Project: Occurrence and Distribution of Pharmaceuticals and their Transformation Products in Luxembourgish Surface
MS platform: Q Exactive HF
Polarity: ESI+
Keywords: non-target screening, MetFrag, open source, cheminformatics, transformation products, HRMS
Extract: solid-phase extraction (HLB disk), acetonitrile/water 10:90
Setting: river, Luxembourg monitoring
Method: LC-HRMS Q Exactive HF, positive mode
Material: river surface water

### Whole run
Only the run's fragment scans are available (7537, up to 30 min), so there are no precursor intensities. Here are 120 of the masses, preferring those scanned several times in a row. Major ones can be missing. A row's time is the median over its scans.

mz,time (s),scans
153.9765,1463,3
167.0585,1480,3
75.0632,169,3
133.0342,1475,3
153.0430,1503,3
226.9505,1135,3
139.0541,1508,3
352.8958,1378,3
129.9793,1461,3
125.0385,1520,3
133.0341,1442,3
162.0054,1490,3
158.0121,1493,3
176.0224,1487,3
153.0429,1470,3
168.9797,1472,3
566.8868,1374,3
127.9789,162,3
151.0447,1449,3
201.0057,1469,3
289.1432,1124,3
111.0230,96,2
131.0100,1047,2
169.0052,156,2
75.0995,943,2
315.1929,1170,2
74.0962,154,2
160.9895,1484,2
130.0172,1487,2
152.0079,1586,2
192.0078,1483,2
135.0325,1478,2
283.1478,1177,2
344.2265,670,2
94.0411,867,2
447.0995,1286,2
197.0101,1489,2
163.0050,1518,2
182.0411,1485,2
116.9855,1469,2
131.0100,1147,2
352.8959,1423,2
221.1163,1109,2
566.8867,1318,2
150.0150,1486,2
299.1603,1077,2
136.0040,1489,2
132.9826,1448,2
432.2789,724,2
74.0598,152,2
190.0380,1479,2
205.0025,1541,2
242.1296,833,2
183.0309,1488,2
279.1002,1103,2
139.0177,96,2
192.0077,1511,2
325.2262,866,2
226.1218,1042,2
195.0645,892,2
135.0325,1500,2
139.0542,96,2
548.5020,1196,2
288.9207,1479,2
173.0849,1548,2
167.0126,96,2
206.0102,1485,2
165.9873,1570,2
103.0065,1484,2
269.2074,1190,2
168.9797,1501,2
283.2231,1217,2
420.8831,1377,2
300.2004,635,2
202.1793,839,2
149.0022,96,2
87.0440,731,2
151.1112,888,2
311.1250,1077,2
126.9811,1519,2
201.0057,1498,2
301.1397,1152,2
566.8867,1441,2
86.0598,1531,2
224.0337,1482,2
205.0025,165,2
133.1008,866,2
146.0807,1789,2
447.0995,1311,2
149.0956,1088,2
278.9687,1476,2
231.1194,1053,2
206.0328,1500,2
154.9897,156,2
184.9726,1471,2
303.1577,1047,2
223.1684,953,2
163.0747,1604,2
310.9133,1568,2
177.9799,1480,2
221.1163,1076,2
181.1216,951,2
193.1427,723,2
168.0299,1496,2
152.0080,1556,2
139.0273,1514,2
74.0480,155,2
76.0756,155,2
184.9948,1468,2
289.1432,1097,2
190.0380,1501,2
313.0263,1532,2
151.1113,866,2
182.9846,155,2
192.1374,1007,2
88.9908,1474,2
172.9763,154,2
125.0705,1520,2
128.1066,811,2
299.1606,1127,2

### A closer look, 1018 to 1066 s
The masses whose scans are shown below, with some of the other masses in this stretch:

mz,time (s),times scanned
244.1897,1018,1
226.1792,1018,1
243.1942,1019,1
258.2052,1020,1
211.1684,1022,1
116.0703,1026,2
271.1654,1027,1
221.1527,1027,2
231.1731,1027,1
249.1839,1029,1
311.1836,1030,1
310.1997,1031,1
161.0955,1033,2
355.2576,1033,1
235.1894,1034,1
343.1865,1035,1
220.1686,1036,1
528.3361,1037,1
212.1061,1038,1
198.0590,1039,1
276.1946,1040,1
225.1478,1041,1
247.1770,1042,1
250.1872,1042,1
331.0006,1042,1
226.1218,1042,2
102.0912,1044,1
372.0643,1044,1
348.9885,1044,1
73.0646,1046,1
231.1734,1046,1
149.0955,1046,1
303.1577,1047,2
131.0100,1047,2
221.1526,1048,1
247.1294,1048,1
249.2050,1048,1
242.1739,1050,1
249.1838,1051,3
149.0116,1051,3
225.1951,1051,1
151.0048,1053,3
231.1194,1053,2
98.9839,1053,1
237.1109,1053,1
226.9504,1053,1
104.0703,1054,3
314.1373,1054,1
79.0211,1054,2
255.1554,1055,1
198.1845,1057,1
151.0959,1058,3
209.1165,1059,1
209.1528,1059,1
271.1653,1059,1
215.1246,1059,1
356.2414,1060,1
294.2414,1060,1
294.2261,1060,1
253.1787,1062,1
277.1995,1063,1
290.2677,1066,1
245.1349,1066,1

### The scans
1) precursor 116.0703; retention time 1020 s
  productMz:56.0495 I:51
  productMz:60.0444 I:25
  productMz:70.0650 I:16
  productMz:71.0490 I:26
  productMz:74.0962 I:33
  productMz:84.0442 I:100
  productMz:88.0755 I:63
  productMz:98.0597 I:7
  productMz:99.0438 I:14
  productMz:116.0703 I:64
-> Ion formula C5H10NO2+; adduct and structure open.
Fragment ions: m/z 56.0495 C3H6N+ (loss of C2H4O2); m/z 60.0444 C2H6NO+ (loss of C3H4O); m/z 70.0650 C4H8N+ (loss of CH2O2); m/z 71.0490 C4H7O+ (loss of CH3NO); m/z 84.0442 C4H6NO+ (loss of CH4O); m/z 88.0755 C4H10NO+ (loss of CO); m/z 98.0597 C5H8NO+ (loss of H2O); m/z 99.0438 C5H7O2+ (loss of NH3); m/z 116.0703 C5H10NO2+ precursor

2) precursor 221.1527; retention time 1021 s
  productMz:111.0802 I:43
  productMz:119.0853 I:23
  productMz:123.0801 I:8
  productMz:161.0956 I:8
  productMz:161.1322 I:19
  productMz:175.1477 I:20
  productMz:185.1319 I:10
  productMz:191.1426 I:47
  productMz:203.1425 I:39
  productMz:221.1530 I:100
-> Ion formula C14H21O2+; adduct and structure open.
Fragment ions: m/z 111.0802 C7H11O+; m/z 119.0853 C9H11+; m/z 123.0801 C8H11O+ (loss of C6H10O); m/z 161.0956 C11H13O+ (loss of C3H8O); m/z 161.1322 C12H17+ (loss of C2H4O2); m/z 175.1477 C13H19+ (loss of CH2O2); m/z 185.1319 C14H17+ (loss of 2 H2O); m/z 191.1426 C13H19O+ (loss of CH2O); m/z 203.1425 C14H19O+ (loss of H2O); m/z 221.1530 C14H21O2+ precursor

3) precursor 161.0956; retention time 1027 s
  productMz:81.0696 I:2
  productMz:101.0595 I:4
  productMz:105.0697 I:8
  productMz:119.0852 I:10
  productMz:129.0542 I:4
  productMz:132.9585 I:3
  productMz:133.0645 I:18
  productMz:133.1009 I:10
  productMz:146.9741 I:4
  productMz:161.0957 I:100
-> Ion formula C11H13O+; adduct and structure open.
Fragment ions: m/z 81.0696 C6H9+ (loss of C5H4O); m/z 105.0697 C8H9+ (loss of C3H4O); m/z 119.0852 C9H11+ (loss of C2H2O); m/z 133.0645 C9H9O+ (loss of C2H4); m/z 133.1009 C10H13+ (loss of CO); m/z 161.0957 C11H13O+ precursor

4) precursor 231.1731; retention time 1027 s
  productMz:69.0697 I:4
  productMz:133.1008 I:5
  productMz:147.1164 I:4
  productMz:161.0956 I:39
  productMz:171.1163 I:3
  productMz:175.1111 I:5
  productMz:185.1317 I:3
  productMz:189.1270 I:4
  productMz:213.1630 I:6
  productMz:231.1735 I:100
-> Ion formula C16H23O+; adduct and structure open.
Fragment ions: m/z 69.0697 C5H9+; m/z 133.1008 C10H13+ (loss of C6H10O); m/z 147.1164 C11H15+ (loss of C5H8O); m/z 161.0956 C11H13O+ (loss of C5H10); m/z 171.1163 C13H15+ (loss of C3H8O); m/z 175.1111 C12H15O+ (loss of C4H8); m/z 185.1317 C14H17+ (loss of C2H6O); m/z 189.1270 C13H17O+ (loss of C3H6); m/z 213.1630 C16H21+ (loss of H2O); m/z 231.1735 C16H23O+ precursor

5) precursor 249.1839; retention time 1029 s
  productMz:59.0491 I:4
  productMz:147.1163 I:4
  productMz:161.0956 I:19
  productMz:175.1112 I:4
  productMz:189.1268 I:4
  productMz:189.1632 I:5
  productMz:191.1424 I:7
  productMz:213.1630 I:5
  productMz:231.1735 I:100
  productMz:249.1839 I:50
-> C16H25O2+; most likely C16H24O2 as [M+H]+. No structure assigned.
Fragment ions: m/z 59.0491 C3H7O+; m/z 161.0956 C11H13O+ (loss of C5H12O); m/z 189.1268 C13H17O+ (loss of C3H8O); m/z 189.1632 C14H21+ (loss of C2H4O2); m/z 191.1424 C13H19O+ (loss of C3H6O); m/z 213.1630 C16H21+ (loss of 2 H2O); m/z 231.1735 C16H23O+ (loss of H2O); m/z 249.1839 C16H25O2+ precursor
Possible structures for C16H24O2 [M+H]+ (probability): 13% CC1=C2CC3CC(CO)C(C)C2(CC1=O)C3(C)C; 8% CCCC1CCC2=C(CCC3(C)C2=CCC3O)O1; 4% CC1(C)CCCC2(C)C1=CC(=O)C1(C)OCCC21; 75% none of these

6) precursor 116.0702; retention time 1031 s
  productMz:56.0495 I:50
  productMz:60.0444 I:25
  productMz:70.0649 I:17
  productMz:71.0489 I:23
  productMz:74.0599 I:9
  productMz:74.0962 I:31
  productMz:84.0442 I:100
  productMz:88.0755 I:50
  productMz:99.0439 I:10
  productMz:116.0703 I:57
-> C5H10NO2+; most likely C5H9NO2 as [M+H]+. No structure assigned.
Fragment ions: m/z 56.0495 C3H6N+ (loss of C2H4O2); m/z 60.0444 C2H6NO+ (loss of C3H4O); m/z 70.0649 C4H8N+ (loss of CH2O2); m/z 71.0489 C4H7O+ (loss of CH3NO); m/z 74.0599 C3H8NO+ (loss of C2H2O); m/z 84.0442 C4H6NO+ (loss of CH4O); m/z 88.0755 C4H10NO+ (loss of CO); m/z 99.0439 C5H7O2+ (loss of NH3); m/z 116.0703 C5H10NO2+ precursor

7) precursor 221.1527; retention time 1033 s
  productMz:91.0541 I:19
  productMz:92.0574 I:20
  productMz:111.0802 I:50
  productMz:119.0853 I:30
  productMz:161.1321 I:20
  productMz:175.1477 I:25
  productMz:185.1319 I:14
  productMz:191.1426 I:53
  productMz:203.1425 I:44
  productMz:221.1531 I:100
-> Ion formula C14H21O2+; adduct and structure open.
Fragment ions: m/z 91.0541 C7H7+; m/z 111.0802 C7H11O+; m/z 119.0853 C9H11+; m/z 161.1321 C12H17+ (loss of C2H4O2); m/z 175.1477 C13H19+ (loss of CH2O2); m/z 185.1319 C14H17+ (loss of 2 H2O); m/z 191.1426 C13H19O+ (loss of CH2O); m/z 203.1425 C14H19O+ (loss of H2O); m/z 221.1531 C14H21O2+ precursor

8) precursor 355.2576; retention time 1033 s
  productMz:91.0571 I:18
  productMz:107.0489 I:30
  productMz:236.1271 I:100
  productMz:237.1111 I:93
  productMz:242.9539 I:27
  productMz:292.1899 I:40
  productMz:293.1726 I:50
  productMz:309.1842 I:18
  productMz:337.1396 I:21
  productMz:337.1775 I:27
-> By mass alone: 107.0489 C7H7O+.

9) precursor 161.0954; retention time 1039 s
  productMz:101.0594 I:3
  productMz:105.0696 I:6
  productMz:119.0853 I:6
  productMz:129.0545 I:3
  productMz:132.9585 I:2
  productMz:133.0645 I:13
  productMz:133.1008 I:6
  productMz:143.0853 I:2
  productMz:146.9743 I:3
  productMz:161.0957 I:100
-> Ion formula C11H13O+; adduct and structure open. Possibly formed in the source.
Fragment ions: m/z 105.0696 C8H9+ (loss of C3H4O); m/z 119.0853 C9H11+ (loss of C2H2O); m/z 133.0645 C9H9O+ (loss of C2H4); m/z 133.1008 C10H13+ (loss of CO); m/z 143.0853 C11H11+ (loss of H2O); m/z 161.0957 C11H13O+ precursor

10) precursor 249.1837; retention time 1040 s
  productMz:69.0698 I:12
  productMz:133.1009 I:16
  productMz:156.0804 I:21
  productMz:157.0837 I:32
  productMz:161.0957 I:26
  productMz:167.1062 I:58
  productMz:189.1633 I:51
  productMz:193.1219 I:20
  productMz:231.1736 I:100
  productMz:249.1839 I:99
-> C16H25O2+; most likely C16H24O2 as [M+H]+. No structure assigned.
Fragment ions: m/z 69.0698 C5H9+; m/z 133.1009 C10H13+; m/z 161.0957 C11H13O+ (loss of C5H12O); m/z 167.1062 C10H15O2+ (loss of C6H10); m/z 189.1633 C14H21+ (loss of C2H4O2); m/z 193.1219 C12H17O2+ (loss of C4H8); m/z 231.1736 C16H23O+ (loss of H2O); m/z 249.1839 C16H25O2+ precursor

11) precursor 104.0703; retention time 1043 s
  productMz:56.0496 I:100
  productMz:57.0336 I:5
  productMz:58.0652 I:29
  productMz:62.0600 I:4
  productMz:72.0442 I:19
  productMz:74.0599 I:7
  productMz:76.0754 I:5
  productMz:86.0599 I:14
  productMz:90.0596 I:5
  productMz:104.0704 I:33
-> Ion formula C4H10NO2+; adduct and structure open.
Fragment ions: m/z 56.0496 C3H6N+ (loss of CH4O2); m/z 57.0336 C3H5O+ (loss of CH5NO); m/z 58.0652 C3H8N+ (loss of CH2O2); m/z 72.0442 C3H6NO+ (loss of CH4O); m/z 74.0599 C3H8NO+ (loss of CH2O); m/z 76.0754 C3H10NO+ (loss of CO); m/z 86.0599 C4H8NO+ (loss of H2O); m/z 104.0704 C4H10NO2+ precursor

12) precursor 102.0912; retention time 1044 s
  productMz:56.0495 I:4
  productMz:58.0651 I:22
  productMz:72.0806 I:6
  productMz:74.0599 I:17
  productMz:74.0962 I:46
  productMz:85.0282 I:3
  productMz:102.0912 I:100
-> Ion formula C5H12NO+; adduct and structure open.
Fragment ions: m/z 56.0495 C3H6N+ (loss of C2H6O); m/z 58.0651 C3H8N+ (loss of C2H4O); m/z 72.0806 C4H10N+ (loss of CH2O); m/z 74.0599 C3H8NO+ (loss of C2H4); m/z 74.0962 C4H12N+ (loss of CO); m/z 102.0912 C5H12NO+ precursor

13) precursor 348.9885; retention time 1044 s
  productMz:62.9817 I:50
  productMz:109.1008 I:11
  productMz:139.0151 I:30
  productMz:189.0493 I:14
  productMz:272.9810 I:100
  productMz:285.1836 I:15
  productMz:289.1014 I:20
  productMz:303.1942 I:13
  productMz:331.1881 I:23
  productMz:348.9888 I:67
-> Tentatively Tris(1-chloro-2-propyl)phosphate, CC(CCl)OP(=O)(OC(C)CCl)OC(C)CCl or a related isomer (C9H18Cl3O4P, [M+Na]+).

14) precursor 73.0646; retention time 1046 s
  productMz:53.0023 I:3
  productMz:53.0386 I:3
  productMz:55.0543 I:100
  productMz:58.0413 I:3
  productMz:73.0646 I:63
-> C4H9O+; most likely C4H8O as [M+H]+. No structure assigned. Class: Organooxygen compounds.
Fragment ions: m/z 55.0543 C4H7+ (loss of H2O); m/z 73.0646 C4H9O+ precursor
Possible structures for C4H8O [M+H]+ (probability): 47% Butanone, CCC(C)=O; 11% 2-methylpropanal, CC(C)C=O; 42% none of these

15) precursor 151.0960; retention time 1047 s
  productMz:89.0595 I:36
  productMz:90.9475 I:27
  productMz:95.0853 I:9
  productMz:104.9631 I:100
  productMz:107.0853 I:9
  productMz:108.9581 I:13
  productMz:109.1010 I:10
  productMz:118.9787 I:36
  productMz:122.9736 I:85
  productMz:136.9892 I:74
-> C6H15O4+; most likely C6H14O4 as [M+H]+. No structure assigned. Some main peaks are unassigned, so the spectrum may be mixed.

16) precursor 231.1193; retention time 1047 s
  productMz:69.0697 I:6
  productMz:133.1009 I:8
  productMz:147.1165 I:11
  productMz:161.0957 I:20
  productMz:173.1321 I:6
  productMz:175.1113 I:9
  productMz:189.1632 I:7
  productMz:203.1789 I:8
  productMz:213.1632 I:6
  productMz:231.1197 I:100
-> By mass alone: 173.1321 C13H17+, 147.1165 C11H15+, 133.1009 C10H13+, 69.0697 C5H9+.

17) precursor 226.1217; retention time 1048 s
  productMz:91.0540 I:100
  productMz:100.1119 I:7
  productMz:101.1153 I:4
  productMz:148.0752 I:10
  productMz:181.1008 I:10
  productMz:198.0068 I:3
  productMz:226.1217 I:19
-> Ion formula C15H16NO+; adduct and structure open.
Fragment ions: m/z 91.0540 C7H7+; m/z 148.0752 C9H10NO+ (loss of C6H6); m/z 181.1008 C14H13+ (loss of CH3NO); m/z 226.1217 C15H16NO+ precursor

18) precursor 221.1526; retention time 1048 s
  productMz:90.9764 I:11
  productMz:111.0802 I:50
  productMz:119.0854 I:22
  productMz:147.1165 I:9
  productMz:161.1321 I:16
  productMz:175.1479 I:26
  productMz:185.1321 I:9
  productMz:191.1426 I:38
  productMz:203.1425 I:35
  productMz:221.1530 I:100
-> Ion formula C14H21O2+; adduct and structure open.
Fragment ions: m/z 111.0802 C7H11O+; m/z 119.0854 C9H11+; m/z 147.1165 C11H15+ (loss of C3H6O2); m/z 161.1321 C12H17+ (loss of C2H4O2); m/z 175.1479 C13H19+ (loss of CH2O2); m/z 185.1321 C14H17+ (loss of 2 H2O); m/z 191.1426 C13H19O+ (loss of CH2O); m/z 203.1425 C14H19O+ (loss of H2O); m/z 221.1530 C14H21O2+ precursor

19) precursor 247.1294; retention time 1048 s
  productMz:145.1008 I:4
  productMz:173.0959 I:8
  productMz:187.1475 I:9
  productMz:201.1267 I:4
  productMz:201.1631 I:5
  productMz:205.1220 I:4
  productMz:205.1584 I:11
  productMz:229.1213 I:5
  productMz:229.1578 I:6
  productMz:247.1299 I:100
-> Tentative composition C13H20NaO3+.
Fragment ions: m/z 145.1008 C11H13+; m/z 173.0959 C12H13O+; m/z 205.1220 C13H17O2+; m/z 247.1299 C13H20NaO3+ precursor

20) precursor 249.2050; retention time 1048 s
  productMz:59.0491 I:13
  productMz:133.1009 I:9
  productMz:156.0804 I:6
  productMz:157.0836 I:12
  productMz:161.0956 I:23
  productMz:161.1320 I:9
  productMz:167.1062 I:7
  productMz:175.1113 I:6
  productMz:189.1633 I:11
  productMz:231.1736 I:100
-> By mass alone: 59.0491 C3H7O+.

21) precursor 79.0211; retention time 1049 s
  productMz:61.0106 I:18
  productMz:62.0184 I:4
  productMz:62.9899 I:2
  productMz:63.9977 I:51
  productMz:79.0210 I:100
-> Best structure, with high confidence: Dimethyl sulfoxide, C[S+](C)[O-] (C2H6OS, [M+H]+).
Fragment ions: m/z 61.0106 C2H5S+ (loss of H2O); m/z 79.0210 C2H7OS+ precursor
Possible structures for C2H6OS [M+H]+ (probability): 90% Dimethyl sulfoxide, C[S+](C)[O-]; 10% none of these

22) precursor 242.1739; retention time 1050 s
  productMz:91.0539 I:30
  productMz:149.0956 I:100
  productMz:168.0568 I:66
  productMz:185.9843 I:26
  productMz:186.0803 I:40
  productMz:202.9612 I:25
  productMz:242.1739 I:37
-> No annotation.

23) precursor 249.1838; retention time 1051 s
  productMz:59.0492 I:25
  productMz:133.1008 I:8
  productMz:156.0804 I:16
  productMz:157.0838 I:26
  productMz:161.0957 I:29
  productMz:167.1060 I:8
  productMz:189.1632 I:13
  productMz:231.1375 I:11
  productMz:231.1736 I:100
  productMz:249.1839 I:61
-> C16H25O2+; most likely C16H24O2 as [M+H]+. No structure assigned.
Fragment ions: m/z 59.0492 C3H7O+; m/z 133.1008 C10H13+; m/z 161.0957 C11H13O+ (loss of C5H12O); m/z 167.1060 C10H15O2+ (loss of C6H10); m/z 189.1632 C14H21+ (loss of C2H4O2); m/z 231.1736 C16H23O+ (loss of H2O); m/z 249.1839 C16H25O2+ precursor

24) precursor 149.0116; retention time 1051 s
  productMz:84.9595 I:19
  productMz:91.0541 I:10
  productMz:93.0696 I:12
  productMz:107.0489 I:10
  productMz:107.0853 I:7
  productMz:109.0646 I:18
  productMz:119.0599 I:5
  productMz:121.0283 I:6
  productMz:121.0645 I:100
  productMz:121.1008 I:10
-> Unknown.

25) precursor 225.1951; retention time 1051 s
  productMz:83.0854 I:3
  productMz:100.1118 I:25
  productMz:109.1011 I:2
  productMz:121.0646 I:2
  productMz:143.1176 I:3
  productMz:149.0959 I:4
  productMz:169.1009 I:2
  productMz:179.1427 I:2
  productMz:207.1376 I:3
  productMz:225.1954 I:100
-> [M+H]+ of C13H24N2O; best candidate, uncertain: Dicyclohexylurea, O=C(NC1CCCCC1)NC1CCCCC1. Class: Organic carbonic acids and derivatives.
Fragment ions: m/z 83.0854 C6H11+; m/z 100.1118 C6H14N+; m/z 109.1011 C8H13+; m/z 121.0646 C8H9O+; m/z 143.1176 C7H15N2O+ (loss of C6H10); m/z 179.1427 C12H19O+ (loss of CH6N2); m/z 225.1954 C13H25N2O+ precursor
Possible structures for C13H24N2O [M+H]+ (probability): 58% Dicyclohexylurea, O=C(NC1CCCCC1)NC1CCCCC1; 42% none of these

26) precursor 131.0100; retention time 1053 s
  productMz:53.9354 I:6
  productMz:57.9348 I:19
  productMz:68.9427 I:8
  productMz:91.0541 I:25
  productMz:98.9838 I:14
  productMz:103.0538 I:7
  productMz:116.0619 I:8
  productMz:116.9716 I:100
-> Likely inorganic or metal-containing ion.

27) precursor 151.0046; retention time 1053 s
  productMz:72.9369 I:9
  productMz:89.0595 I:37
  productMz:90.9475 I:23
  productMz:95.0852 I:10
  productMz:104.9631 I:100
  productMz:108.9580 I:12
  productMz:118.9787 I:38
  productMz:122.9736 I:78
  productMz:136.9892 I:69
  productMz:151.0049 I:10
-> Likely inorganic or metal-containing ion.

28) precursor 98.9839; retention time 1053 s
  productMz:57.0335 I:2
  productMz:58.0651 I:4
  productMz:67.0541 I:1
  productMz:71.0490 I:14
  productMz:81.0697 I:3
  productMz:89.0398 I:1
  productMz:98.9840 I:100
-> Unassigned.

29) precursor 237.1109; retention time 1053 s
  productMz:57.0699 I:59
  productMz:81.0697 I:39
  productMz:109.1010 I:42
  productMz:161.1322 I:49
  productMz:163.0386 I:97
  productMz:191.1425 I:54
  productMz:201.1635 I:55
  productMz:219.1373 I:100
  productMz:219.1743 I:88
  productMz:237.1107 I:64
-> Ion formula C13H17O4+; adduct and structure open. A better scan would help confirm this.
Fragment ions: m/z 57.0699 C4H9+; m/z 81.0697 C6H9+; m/z 109.1010 C8H13+; m/z 163.0386 C9H7O3+ (loss of C4H10O); m/z 237.1107 C13H17O4+ precursor

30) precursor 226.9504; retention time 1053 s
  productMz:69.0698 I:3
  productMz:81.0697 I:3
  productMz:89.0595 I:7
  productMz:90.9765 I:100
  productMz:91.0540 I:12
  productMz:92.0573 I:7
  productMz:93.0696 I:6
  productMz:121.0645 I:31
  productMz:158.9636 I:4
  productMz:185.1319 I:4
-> Likely salt cluster ion.

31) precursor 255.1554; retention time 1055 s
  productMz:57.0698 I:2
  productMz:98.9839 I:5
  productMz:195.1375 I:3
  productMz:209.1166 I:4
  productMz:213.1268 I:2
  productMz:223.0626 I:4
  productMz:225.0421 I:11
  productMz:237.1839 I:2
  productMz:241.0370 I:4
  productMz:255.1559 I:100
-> By mass alone: 57.0698 C4H9+.

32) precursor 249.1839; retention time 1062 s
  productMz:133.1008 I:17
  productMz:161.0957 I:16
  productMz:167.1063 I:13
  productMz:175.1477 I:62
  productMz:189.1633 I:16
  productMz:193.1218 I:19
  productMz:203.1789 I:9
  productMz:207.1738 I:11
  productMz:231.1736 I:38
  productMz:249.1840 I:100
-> Ion formula C16H25O2+; adduct and structure open.
Fragment ions: m/z 133.1008 C10H13+; m/z 161.0957 C11H13O+ (loss of C5H12O); m/z 167.1063 C10H15O2+ (loss of C6H10); m/z 175.1477 C13H19+ (loss of C3H6O2); m/z 189.1633 C14H21+ (loss of C2H4O2); m/z 193.1218 C12H17O2+ (loss of C4H8); m/z 203.1789 C15H23+ (loss of CH2O2); m/z 207.1738 C14H23O+ (loss of C2H2O); m/z 231.1736 C16H23O+ (loss of H2O); m/z 249.1840 C16H25O2+ precursor

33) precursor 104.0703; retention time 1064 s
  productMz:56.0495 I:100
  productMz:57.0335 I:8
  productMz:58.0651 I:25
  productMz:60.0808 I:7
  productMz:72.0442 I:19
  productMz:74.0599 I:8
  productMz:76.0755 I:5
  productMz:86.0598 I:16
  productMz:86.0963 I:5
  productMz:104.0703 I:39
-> Ion formula C4H10NO2+; adduct and structure open.
Fragment ions: m/z 56.0495 C3H6N+ (loss of CH4O2); m/z 57.0335 C3H5O+ (loss of CH5NO); m/z 58.0651 C3H8N+ (loss of CH2O2); m/z 60.0808 C3H10N+ (loss of CO2); m/z 72.0442 C3H6NO+ (loss of CH4O); m/z 74.0599 C3H8NO+ (loss of CH2O); m/z 76.0755 C3H10NO+ (loss of CO); m/z 86.0598 C4H8NO+ (loss of H2O); m/z 104.0703 C4H10NO2+ precursor

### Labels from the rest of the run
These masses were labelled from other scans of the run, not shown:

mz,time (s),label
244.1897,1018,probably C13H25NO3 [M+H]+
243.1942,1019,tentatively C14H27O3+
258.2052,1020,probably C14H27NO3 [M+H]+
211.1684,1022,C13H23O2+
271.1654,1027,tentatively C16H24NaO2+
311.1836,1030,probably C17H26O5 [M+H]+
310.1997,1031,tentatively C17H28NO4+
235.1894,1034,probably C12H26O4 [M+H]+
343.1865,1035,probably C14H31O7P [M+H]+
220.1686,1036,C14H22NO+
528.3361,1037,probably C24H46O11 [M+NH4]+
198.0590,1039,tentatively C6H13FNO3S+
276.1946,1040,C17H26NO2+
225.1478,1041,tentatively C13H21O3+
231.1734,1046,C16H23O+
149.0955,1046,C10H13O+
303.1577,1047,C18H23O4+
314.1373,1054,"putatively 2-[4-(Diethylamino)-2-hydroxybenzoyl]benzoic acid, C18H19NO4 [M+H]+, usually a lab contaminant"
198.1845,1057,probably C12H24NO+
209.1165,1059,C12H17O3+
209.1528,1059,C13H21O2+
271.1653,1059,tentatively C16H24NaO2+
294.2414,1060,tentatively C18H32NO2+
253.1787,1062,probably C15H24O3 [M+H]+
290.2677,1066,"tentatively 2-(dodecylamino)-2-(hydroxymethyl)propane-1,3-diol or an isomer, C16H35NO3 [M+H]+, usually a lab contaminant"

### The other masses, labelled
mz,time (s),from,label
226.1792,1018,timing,probably [M+H-H2O]+ of the molecule that gives 244.1897 (C13H25NO3)
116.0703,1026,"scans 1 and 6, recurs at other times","probably C5H9NO2 [M+H]+ (perhaps background, or a peak's tail)"
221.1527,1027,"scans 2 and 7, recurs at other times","C14H21O2+ (perhaps background, or a peak's tail)"
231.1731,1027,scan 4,C16H23O+
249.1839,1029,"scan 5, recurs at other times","probably C16H24O2 [M+H]+ (perhaps background, or a peak's tail)"
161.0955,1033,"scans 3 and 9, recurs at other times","C11H13O+ (perhaps background, or a peak's tail)"
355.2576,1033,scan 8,unassigned
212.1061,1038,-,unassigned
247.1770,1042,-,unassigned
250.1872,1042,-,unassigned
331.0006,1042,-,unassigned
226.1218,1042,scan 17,C15H16NO+
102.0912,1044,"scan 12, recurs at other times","C5H12NO+ (perhaps background, or a peak's tail)"
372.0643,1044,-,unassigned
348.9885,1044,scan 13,"tentatively Tris(1-chloro-2-propyl)phosphate or an isomer, C9H18Cl3O4P [M+Na]+, usually a lab contaminant"
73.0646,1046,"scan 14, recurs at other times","probably C4H8O [M+H]+ (perhaps background, or a peak's tail)"
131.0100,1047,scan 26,probably an inorganic or metal-containing ion
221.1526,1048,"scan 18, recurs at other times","C14H21O2+ (perhaps background, or a peak's tail)"
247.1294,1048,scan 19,tentatively C13H20NaO3+
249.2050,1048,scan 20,unassigned
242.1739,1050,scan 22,unassigned
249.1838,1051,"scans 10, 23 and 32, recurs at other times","probably C16H24O2 [M+H]+ (perhaps background, or a peak's tail)"
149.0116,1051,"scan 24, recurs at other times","unassigned (perhaps background, or a peak's tail)"
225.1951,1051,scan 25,"tentatively Dicyclohexylurea, C13H24N2O [M+H]+, usually a lab contaminant"
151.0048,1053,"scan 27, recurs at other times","probably an inorganic or metal-containing ion (perhaps background, or a peak's tail)"
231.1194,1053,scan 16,unassigned
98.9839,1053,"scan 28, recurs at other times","unassigned (perhaps background, or a peak's tail)"
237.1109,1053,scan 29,probably C13H17O4+
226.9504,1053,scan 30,probably a salt cluster ion
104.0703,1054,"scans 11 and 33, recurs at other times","C4H10NO2+ (perhaps background, or a peak's tail)"
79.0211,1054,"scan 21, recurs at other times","Dimethyl sulfoxide, C2H6OS [M+H]+, usually a lab contaminant (perhaps background, or a peak's tail)"
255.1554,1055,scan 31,unassigned
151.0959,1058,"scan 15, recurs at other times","probably C6H14O4 [M+H]+ (the spectrum may be mixed) (perhaps background, or a peak's tail)"
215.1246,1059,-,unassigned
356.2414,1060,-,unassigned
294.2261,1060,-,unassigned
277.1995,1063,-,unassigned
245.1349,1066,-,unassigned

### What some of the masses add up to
- At 1018 s, 2 masses probably come from one molecule, C13H25NO3: 244.1897 [M+H]+ and 226.1792 [M+H-H2O]+.